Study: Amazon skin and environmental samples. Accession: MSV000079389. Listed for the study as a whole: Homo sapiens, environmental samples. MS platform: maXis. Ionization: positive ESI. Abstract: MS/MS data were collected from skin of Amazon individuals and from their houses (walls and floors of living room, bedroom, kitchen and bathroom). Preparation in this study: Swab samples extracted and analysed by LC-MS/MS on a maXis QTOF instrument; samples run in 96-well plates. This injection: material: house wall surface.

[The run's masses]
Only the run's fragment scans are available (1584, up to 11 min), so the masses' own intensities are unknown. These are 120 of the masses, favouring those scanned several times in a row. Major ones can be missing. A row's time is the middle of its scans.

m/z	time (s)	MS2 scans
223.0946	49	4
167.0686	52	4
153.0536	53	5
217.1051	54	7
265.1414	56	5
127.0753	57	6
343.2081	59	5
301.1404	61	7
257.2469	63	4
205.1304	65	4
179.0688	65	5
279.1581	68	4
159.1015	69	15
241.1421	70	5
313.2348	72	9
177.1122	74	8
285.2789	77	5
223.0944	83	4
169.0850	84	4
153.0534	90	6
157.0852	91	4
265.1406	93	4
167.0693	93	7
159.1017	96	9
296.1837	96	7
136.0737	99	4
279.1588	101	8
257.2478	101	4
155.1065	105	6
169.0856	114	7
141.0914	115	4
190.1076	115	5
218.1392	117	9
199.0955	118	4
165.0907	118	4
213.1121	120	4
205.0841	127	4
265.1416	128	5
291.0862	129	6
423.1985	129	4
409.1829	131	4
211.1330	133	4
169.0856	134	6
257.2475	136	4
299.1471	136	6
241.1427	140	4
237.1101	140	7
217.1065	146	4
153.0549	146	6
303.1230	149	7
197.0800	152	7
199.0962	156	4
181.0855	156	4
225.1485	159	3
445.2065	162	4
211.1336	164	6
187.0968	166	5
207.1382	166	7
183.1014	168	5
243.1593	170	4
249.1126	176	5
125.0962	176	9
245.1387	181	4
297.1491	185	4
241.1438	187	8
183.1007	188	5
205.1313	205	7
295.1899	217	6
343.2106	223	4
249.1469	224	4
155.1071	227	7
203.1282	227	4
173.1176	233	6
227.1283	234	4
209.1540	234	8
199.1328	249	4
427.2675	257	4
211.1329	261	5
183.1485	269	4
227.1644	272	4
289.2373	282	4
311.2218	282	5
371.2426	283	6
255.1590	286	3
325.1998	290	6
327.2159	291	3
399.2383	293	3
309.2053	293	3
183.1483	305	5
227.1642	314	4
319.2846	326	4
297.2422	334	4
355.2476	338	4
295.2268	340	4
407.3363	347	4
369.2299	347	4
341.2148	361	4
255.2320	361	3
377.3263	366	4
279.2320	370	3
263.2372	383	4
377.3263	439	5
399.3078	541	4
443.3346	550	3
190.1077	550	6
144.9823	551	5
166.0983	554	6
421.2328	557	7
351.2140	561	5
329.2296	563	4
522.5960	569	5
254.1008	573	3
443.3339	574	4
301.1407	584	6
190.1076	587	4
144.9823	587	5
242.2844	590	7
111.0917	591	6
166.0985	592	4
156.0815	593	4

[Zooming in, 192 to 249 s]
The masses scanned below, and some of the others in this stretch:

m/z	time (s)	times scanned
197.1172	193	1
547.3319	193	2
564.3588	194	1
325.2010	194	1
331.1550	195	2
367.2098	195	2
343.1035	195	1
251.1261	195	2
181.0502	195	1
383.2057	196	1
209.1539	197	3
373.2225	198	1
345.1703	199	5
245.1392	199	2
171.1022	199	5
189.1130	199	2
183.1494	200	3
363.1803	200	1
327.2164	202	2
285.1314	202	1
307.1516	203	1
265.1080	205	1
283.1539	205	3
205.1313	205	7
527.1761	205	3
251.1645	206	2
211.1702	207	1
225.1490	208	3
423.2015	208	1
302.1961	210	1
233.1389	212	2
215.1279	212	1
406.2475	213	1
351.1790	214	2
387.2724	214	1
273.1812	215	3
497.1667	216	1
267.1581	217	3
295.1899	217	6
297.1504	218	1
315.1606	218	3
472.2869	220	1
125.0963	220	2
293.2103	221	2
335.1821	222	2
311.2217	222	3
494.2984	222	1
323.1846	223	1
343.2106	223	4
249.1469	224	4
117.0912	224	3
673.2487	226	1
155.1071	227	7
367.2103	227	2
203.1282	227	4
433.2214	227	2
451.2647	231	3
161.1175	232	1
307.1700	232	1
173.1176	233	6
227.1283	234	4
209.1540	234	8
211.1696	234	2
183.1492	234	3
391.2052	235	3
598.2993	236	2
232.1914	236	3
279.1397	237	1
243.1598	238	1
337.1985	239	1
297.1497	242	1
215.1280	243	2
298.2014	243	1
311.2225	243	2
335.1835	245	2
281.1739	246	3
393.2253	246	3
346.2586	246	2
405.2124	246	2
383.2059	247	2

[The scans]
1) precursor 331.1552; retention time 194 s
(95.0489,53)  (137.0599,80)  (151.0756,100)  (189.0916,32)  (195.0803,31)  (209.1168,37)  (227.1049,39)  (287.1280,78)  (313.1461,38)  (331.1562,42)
C19H23O5+; most likely C19H22O5 as [M+H]+. No structure assigned. Estimated probability 0.83.
Peaks:
- 331.1562 precursor
- 287.1280 C17H19O4+ (loss of C2H4O)
- 209.1168 C12H17O3+
- 195.0803 C14H11O+
- 189.0916 C12H13O2+
- 151.0756 C9H11O2+
- 137.0599 C8H9O2+
- 95.0489 C6H7O+
Structure candidates for C19H22O5 [M+H]+, most likely first:
- Tetrahydrosappanone A Trimethyl Ether, COc1ccc2c(c1)OCC(Cc1ccc(OC)c(OC)c1)C2O: 5%
- Fragransol B, COc1cc(C2Oc3c(OC)cc(CCO)cc3C2C)ccc1O: 5%
- COc1cc(C2Oc3ccc(CCCO)cc3C2CO)ccc1O: 3%
- other: 87%

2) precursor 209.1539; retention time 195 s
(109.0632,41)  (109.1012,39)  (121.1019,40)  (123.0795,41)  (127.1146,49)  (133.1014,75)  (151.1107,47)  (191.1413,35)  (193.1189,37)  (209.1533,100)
C13H21O2+; most likely C13H20O2 as [M+H]+. No structure assigned.

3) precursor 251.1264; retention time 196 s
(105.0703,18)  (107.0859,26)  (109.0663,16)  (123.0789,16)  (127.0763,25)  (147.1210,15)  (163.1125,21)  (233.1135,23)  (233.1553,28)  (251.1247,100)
Ion formula probably C12H20NaO4+. This scan alone may not settle the call.

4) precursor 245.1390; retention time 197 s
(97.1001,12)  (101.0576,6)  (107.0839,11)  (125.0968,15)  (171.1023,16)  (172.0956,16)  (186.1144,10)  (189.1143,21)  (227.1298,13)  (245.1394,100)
Ion formula probably C12H21O5+.

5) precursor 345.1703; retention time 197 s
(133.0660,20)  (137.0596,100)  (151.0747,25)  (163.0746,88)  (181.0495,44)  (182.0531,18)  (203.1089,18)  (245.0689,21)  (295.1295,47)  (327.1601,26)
Composition C20H25O5+; not identified further.

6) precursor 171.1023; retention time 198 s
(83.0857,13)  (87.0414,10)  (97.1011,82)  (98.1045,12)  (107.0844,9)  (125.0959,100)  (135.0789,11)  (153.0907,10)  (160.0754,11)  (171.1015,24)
Composition C9H15O3+; not identified further. This scan alone may not settle the call. Estimated probability 0.98.
Peaks:
- 171.1015 precursor
- 153.0907 C9H13O2+ (loss of H2O)
- 125.0959 C8H13O+ (loss of CH2O2)
- 97.1011 C7H13+ (loss of C2H2O3)
- 83.0857 C6H11+ (loss of C3H4O3)

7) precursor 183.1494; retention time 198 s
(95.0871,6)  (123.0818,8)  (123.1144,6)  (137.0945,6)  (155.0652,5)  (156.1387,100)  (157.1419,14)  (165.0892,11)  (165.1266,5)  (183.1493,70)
C10H19N2O+; most likely C10H18N2O as [M+H]+. No structure assigned. This scan alone may not settle the call. Estimated probability 0.83.
Peaks:
- 183.1493 precursor
- 156.1387 C9H18NO+ (loss of HCN)

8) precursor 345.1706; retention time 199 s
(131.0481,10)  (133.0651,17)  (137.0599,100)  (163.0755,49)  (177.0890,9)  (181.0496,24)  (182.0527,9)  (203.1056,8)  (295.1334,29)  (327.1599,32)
Composition C20H25O5+; not identified further. Estimated probability 1.00. Class: Dibenzylbutane lignans.
Peaks:
- 327.1599 C20H23O4+ (loss of H2O)
- 295.1334 C19H19O3+
- 203.1056 C13H15O2+
- 181.0496 C9H9O4+
- 163.0755 C10H11O2+
- 137.0599 C8H9O2+
- 133.0651 C9H9O+
- 131.0481 C9H7O+

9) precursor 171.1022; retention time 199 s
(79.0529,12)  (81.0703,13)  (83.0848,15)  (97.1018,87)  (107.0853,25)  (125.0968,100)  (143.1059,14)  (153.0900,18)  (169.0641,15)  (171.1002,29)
Composition C9H15O3+; not identified further. Estimated probability 0.98.
Peaks:
- 171.1002 precursor
- 153.0900 C9H13O2+ (loss of H2O)
- 143.1059 C8H15O2+ (loss of CO)
- 125.0968 C8H13O+ (loss of CH2O2)
- 107.0853 C8H11+ (loss of CH2O2 + H2O)
- 97.1018 C7H13+ (loss of C2H2O3)
- 83.0848 C6H11+ (loss of C3H4O3)
- 81.0703 C6H9+ (loss of C3H6O3)

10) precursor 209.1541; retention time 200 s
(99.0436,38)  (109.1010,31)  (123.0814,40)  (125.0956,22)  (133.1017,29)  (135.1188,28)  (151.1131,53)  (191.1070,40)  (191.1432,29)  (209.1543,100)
Composition C13H21O2+; not identified further. This scan alone may not settle the call.

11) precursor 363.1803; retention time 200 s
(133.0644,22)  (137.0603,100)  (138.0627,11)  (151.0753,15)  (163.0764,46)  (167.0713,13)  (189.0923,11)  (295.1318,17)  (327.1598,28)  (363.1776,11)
[M+H]+ of C20H26O6, probably Secoisolariciresinol, COc1cc(CC(CO)C(CO)Cc2ccc(O)c(OC)c2)ccc1O. Estimated probability 0.86. Class: Dibenzylbutane lignans.
Peaks:
- 363.1776 precursor
- 327.1598 C20H23O4+ (loss of 2 H2O)
- 295.1318 C19H19O3+
- 189.0923 C12H13O2+
- 167.0713 C9H11O3+
- 163.0764 C10H11O2+
- 151.0753 C9H11O2+
- 137.0603 C8H9O2+
- 133.0644 C9H9O+
Structure candidates for C20H26O6 [M+H]+, most likely first:
- Secoisolariciresinol, COc1cc(CC(CO)C(CO)Cc2ccc(O)c(OC)c2)ccc1O: 86%
- other: 14%

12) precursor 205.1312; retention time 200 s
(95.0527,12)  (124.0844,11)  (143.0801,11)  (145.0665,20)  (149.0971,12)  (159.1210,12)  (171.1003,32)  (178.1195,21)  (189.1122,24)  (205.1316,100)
Composition C10H18N2NaO+; not identified further. Another ion of the same compound would help confirm this.

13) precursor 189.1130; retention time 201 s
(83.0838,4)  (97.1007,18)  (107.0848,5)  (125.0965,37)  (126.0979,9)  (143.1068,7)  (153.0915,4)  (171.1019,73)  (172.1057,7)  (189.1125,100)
Azelaic acid, C9H16O4, [M+H]+, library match (level 2). SMILES O=C(O)CCCCCCCC(=O)O. Belongs to Fatty Acyls.
Peaks:
- 189.1125 precursor
- 171.1019 C9H15O3+ (loss of H2O)
- 153.0915 C9H13O2+ (loss of 2 H2O)
- 143.1068 C8H15O2+ (loss of CH2O2)
- 125.0965 C8H13O+ (loss of CH2O2 + H2O)
- 107.0848 C8H11+
- 97.1007 C7H13+ (loss of C2H4O4)

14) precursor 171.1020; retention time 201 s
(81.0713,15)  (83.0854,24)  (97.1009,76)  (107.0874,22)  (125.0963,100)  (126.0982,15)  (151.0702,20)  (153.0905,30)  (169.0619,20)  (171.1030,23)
Composition C9H15O3+; not identified further. Estimated probability 1.00.
Peaks:
- 171.1030 precursor
- 153.0905 C9H13O2+ (loss of H2O)
- 125.0963 C8H13O+ (loss of CH2O2)
- 97.1009 C7H13+ (loss of C2H2O3)
- 83.0854 C6H11+ (loss of C3H4O3)

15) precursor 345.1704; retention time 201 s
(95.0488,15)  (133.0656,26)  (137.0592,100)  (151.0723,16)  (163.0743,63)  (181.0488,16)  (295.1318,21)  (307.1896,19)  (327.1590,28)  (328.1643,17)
Comes out with scan 11, and together they fit one molecule, C20H26O6, as [M+H]+ there and [M+H-H2O]+ here. Likely Secoisolariciresinol, COc1cc(CC(CO)C(CO)Cc2ccc(O)c(OC)c2)ccc1O or a close isomer (C20H26O6, [M+H-H2O]+). Estimated probability 0.80.
Peaks:
- 327.1590 C20H23O4+ (loss of H2O)
- 295.1318 C19H19O3+
- 181.0488 C9H9O4+
- 163.0743 C10H11O2+
- 137.0592 C8H9O2+
- 133.0656 C9H9O+
- 95.0488 C6H7O+
Structure candidates, most likely first:
- Secoisolariciresinol, COc1cc(CC(CO)C(CO)Cc2ccc(O)c(OC)c2)ccc1O as [M+H-H2O]+: 45%
- 3,4-Divanillyltetrahydrofuran, COc1cc(CC2COCC2Cc2ccc(O)c(OC)c2)ccc1O as [M+H]+: 15%
- C=C(Cc1ccc(O)c(OC)c1)C(CO)Cc1ccc(O)c(OC)c1 as [M+H]+: 4%
- other: 36%

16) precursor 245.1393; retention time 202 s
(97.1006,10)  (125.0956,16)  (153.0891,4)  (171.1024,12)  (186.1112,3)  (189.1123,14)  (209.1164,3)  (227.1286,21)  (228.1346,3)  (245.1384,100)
Composition C12H21O5+; not identified further. Estimated probability 0.96.
Peaks:
- 245.1384 precursor
- 227.1286 C12H19O4+ (loss of H2O)
- 209.1164 C12H17O3+ (loss of 2 H2O)
- 189.1123 C9H17O4+ (loss of C3H4O)
- 171.1024 C9H15O3+ (loss of C3H6O2)
- 125.0956 C8H13O+
- 97.1006 C7H13+

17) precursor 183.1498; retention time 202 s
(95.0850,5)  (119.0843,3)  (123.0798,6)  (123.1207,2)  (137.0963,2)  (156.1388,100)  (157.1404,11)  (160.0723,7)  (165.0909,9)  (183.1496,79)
C10H19N2O+; most likely C10H18N2O as [M+H]+. No structure assigned. This scan alone may not settle the call. Estimated probability 0.87.
Peaks:
- 183.1496 precursor
- 156.1388 C9H18NO+ (loss of HCN)
- 123.0798 C8H11O+ (loss of C2H8N2)
- 95.0850 C7H11+ (loss of C3H8N2O)

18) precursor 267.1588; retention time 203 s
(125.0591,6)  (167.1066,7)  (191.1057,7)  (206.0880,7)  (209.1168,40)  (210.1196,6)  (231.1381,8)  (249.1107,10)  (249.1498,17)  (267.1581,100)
C15H23O4+; most likely C15H22O4 as [M+H]+. No structure assigned. Estimated probability 0.78.
Peaks:
- 267.1581 precursor
- 249.1498 C15H21O3+ (loss of H2O)
- 231.1381 C15H19O2+ (loss of 2 H2O)
- 209.1168 C12H17O3+ (loss of C3H6O)
- 191.1057 C12H15O2+ (loss of C3H8O2)
- 167.1066 C10H15O2+
- 125.0591 C7H9O2+

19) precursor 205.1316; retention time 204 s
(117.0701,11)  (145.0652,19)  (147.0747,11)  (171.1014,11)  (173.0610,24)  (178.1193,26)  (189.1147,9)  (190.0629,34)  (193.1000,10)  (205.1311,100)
Ion formula probably C10H18N2NaO+. Another ion of the same compound would help confirm this.

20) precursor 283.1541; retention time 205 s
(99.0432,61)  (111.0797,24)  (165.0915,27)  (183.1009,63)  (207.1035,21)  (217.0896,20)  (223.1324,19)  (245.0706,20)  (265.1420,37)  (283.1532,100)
C15H23O5+; most likely C15H22O5 as [M+H]+. No structure assigned. Estimated probability 0.84.
Peaks:
- 283.1532 precursor
- 265.1420 C15H21O4+ (loss of H2O)
- 223.1324 C13H19O3+ (loss of C2H4O2)
- 183.1009 C10H15O3+
- 165.0915 C10H13O2+
- 111.0797 C7H11O+
- 99.0432 C5H7O2+
Structure candidates for C15H22O5 [M+H]+, most likely first:
- artemisinin, CC1CCC2C(C)C(=O)OC3OC4(C)CCC1C32OO4: 29%
- 2,5,8,11,14-Pentadecanepentone, CC(=O)CCC(=O)CCC(=O)CCC(=O)CCC(C)=O: 9%
- CC(CO)CC(=O)C1C(=O)C(C)(C)C(=O)C(C)(C)C1=O: 4%
- other: 58%

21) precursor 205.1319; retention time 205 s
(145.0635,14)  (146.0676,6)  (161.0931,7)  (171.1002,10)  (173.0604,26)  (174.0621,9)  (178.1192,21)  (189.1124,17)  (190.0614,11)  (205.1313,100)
Ion formula probably C10H18N2NaO+. This scan alone may not settle the call.

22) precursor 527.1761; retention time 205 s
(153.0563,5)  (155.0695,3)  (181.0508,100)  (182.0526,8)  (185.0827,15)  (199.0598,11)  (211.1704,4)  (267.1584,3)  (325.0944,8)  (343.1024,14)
Composition C24H31O13+; not identified further. This scan alone may not settle the call.

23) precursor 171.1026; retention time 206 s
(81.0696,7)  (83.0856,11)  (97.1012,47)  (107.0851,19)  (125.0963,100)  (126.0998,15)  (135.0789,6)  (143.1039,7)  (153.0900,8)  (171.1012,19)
Composition C9H15O3+; not identified further. Estimated probability 1.00.
Peaks:
- 171.1012 precursor
- 153.0900 C9H13O2+ (loss of H2O)
- 125.0963 C8H13O+ (loss of CH2O2)
- 107.0851 C8H11+ (loss of CH2O2 + H2O)
- 97.1012 C7H13+ (loss of C2H2O3)
- 83.0856 C6H11+ (loss of C3H4O3)
- 81.0696 C6H9+ (loss of C3H6O3)

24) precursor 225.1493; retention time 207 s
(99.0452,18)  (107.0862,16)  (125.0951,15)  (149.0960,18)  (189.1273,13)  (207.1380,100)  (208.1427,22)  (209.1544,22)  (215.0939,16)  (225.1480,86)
C13H21O3+; most likely C13H20O3 as [M+H]+. No structure assigned. Estimated probability 0.91.
Peaks:
- 225.1480 precursor
- 207.1380 C13H19O2+ (loss of H2O)
- 189.1273 C13H17O+ (loss of 2 H2O)
- 149.0960 C10H13O+ (loss of C3H8O2)
- 125.0951 C8H13O+
- 107.0862 C8H11+

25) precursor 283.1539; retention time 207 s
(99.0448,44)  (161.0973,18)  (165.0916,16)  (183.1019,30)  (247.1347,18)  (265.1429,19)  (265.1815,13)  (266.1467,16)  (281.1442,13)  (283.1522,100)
C15H23O5+; most likely C15H22O5 as [M+H]+. No structure assigned.

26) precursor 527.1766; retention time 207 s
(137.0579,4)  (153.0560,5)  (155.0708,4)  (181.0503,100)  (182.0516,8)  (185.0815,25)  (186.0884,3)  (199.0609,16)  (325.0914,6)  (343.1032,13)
Tentatively COc1cc(C(=O)OCC2OC(Oc3cc(OC)c(OC)c(OC)c3)C(O)C(O)C2O)cc(OC)c1O or a related isomer (C24H30O13, [M+H]+). Estimated probability 0.52. Class: Tannins.
Peaks:
- 343.1032 C15H19O9+
- 325.0914 C15H17O8+
- 199.0609 C9H11O5+
- 185.0815 C9H13O4+
- 181.0503 C9H9O4+
- 155.0708 C8H11O3+
Structure candidates for C24H30O13 [M+H]+, most likely first:
- COc1cc(C(=O)OCC2OC(Oc3cc(OC)c(OC)c(OC)c3)C(O)C(O)C2O)cc(OC)c1O: 12%
- COc1cc(OC)c(OC2OC(COC(=O)c3cc(OC)c(O)c(OC)c3)C(O)C(O)C2O)c(OC)c1 (in silico): 4%
- other: 84%

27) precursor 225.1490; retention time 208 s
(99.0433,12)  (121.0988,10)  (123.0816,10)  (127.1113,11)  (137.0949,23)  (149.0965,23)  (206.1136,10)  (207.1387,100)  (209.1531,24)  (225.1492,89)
C13H21O3+; most likely C13H20O3 as [M+H]+. No structure assigned. Estimated probability 0.87.
Peaks:
- 225.1492 precursor
- 207.1387 C13H19O2+ (loss of H2O)
- 149.0965 C10H13O+ (loss of C3H8O2)
- 127.1113 C8H15O+ (loss of C5H6O2)
- 99.0433 C5H7O2+

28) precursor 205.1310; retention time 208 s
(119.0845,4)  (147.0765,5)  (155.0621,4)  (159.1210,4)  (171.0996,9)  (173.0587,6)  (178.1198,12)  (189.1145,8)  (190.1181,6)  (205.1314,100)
Ion formula probably C10H18N2NaO+. This scan alone may not settle the call.

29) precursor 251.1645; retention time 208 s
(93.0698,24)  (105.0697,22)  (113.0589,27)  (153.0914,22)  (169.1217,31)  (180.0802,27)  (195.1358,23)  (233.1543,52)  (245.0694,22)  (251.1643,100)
Composition C15H23O3+; not identified further.

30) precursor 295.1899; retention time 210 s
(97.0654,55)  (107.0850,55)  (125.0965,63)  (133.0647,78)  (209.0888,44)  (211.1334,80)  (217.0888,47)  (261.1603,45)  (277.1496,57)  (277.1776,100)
Composition C17H27O4+; not identified further.

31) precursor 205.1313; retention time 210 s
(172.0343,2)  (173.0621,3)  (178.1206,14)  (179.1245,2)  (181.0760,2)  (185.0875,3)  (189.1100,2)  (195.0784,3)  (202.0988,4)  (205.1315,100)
Composition C10H18N2NaO+; not identified further. This scan alone may not settle the call.

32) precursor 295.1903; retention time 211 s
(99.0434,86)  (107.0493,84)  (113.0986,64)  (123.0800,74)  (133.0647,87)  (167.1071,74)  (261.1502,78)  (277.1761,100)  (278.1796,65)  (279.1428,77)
Composition C17H27O4+; not identified further.

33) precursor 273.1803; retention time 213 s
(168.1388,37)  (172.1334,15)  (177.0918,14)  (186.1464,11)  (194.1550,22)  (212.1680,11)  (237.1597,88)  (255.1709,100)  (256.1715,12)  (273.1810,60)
Ion formula probably C13H25N2O4+. Estimated probability 0.53.
Peaks:
- 273.1810 precursor
- 255.1709 C13H23N2O3+ (loss of H2O)
- 237.1597 C13H21N2O2+ (loss of 2 H2O)
- 194.1550 C12H20NO+ (loss of CH5NO3)
- 177.0918 C11H13O2+
- 172.1334 C9H18NO2+
- 168.1388 C10H18NO+

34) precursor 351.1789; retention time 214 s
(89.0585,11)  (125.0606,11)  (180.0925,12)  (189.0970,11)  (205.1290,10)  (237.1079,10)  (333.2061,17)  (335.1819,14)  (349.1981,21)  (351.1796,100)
Ion formula probably C17H28NaO6+. This spectrum alone may not be enough to confirm it.

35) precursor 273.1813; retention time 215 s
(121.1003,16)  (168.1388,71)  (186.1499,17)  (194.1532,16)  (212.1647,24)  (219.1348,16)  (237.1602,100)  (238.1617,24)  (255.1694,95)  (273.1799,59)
Ion formula probably C13H25N2O4+. Estimated probability 0.57.
Peaks:
- 273.1799 precursor
- 255.1694 C13H23N2O3+ (loss of H2O)
- 237.1602 C13H21N2O2+ (loss of 2 H2O)
- 219.1348 C9H19N2O4+ (loss of C4H6)
- 212.1647 C12H22NO2+ (loss of CH3NO2)
- 194.1532 C12H20NO+ (loss of CH5NO3)
- 186.1499 C10H20NO2+ (loss of C3H5NO2)
- 168.1388 C10H18NO+
- 121.1003 C9H13+
Structure candidates for C13H24N2O4 [M+H]+, most likely first:
- 1,3-bis(2-hydroxybutyl)-5,5-dimethylimidazolidine-2,4-dione, CCC(O)CN1C(=O)N(CC(O)CC)C(C)(C)C1=O: 15%
- other: 85%

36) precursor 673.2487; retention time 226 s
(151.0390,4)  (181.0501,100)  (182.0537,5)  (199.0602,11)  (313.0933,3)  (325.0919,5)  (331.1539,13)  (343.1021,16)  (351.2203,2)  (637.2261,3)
Ion formula probably C34H41O14+. Estimated probability 0.88. Class: Tannins.
Peaks:
- 343.1021 C15H19O9+
- 331.1539 C19H23O5+
- 325.0919 C15H17O8+
- 199.0602 C9H11O5+
- 181.0501 C9H9O4+

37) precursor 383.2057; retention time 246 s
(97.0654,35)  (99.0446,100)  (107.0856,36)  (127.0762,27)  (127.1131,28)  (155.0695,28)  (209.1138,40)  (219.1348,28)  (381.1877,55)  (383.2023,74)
By mass alone: 127.0762 C7H11O2+, 107.0856 C8H11+, 99.0446 C5H7O2+, 97.0654 C6H9O+. No formula scored well. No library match.

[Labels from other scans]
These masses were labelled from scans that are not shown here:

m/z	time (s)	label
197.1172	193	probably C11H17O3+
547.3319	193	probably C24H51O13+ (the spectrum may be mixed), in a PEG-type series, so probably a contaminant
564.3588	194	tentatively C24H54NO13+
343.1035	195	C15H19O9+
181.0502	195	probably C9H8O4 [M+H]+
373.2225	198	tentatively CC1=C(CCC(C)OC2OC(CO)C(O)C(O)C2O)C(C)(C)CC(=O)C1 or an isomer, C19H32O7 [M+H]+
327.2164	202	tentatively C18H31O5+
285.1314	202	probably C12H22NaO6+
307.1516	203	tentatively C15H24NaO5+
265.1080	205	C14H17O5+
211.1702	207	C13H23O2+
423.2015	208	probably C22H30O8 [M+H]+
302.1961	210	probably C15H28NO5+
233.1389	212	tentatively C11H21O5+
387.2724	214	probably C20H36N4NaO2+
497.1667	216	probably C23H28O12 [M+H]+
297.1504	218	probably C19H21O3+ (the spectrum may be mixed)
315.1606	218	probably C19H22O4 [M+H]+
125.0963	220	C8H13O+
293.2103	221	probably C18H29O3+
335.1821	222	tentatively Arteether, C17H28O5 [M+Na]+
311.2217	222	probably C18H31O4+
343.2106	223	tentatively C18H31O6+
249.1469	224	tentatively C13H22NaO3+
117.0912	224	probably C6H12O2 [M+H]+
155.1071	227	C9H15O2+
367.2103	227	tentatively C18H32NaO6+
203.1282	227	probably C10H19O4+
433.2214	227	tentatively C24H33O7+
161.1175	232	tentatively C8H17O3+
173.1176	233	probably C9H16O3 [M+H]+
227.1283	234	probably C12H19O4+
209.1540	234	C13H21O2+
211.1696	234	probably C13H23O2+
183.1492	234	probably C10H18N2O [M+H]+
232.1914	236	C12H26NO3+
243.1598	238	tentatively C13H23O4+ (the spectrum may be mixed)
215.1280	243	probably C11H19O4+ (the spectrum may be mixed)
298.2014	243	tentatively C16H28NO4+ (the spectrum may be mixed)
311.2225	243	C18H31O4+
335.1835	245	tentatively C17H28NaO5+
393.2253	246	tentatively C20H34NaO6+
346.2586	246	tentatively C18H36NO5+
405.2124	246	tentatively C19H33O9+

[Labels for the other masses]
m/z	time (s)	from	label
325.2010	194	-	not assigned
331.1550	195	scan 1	probably C19H22O5 [M+H]+
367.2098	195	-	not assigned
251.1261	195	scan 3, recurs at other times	tentatively C12H20NaO4+ (perhaps background, or a peak's tail)
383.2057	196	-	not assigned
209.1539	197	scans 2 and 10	probably C13H20O2 [M+H]+
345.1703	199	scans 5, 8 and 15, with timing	probably [M+H-H2O]+ of the molecule that gives 363.1803 (likely Secoisolariciresinol)
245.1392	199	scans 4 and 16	tentatively C12H21O5+
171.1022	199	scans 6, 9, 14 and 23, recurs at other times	probably C9H15O3+ (perhaps background, or a peak's tail)
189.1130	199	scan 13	putatively Azelaic acid, C9H16O4 [M+H]+
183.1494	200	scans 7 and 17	probably C10H18N2O [M+H]+
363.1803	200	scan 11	likely Secoisolariciresinol, C20H26O6 [M+H]+
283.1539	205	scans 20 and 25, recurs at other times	probably C15H22O5 [M+H]+ (perhaps background, or a peak's tail)
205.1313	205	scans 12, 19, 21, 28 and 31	probably C10H18N2NaO+
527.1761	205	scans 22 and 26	tentatively COc1cc(C(=O)OCC2OC(Oc3cc(OC)c(OC)c(OC)c3)C(O)C(O)C2O)cc(OC)c1O or an isomer, C24H30O13 [M+H]+
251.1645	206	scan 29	probably C15H23O3+
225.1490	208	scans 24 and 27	probably C13H20O3 [M+H]+
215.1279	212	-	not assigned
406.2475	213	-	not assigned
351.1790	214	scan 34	tentatively C17H28NaO6+
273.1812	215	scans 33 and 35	tentatively C13H25N2O4+
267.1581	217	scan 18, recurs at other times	probably C15H22O4 [M+H]+ (perhaps background, or a peak's tail)
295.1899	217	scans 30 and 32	probably C17H27O4+
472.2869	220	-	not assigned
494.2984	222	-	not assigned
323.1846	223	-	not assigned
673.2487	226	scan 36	tentatively C34H41O14+
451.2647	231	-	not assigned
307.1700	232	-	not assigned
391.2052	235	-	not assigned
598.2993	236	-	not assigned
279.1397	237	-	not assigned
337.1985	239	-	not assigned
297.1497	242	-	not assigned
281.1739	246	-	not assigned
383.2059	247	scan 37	not assigned

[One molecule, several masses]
- At 200 s, 2 masses probably come from one molecule, likely Secoisolariciresinol (C20H26O6): 363.1803 [M+H]+ and 345.1703 [M+H-H2O]+.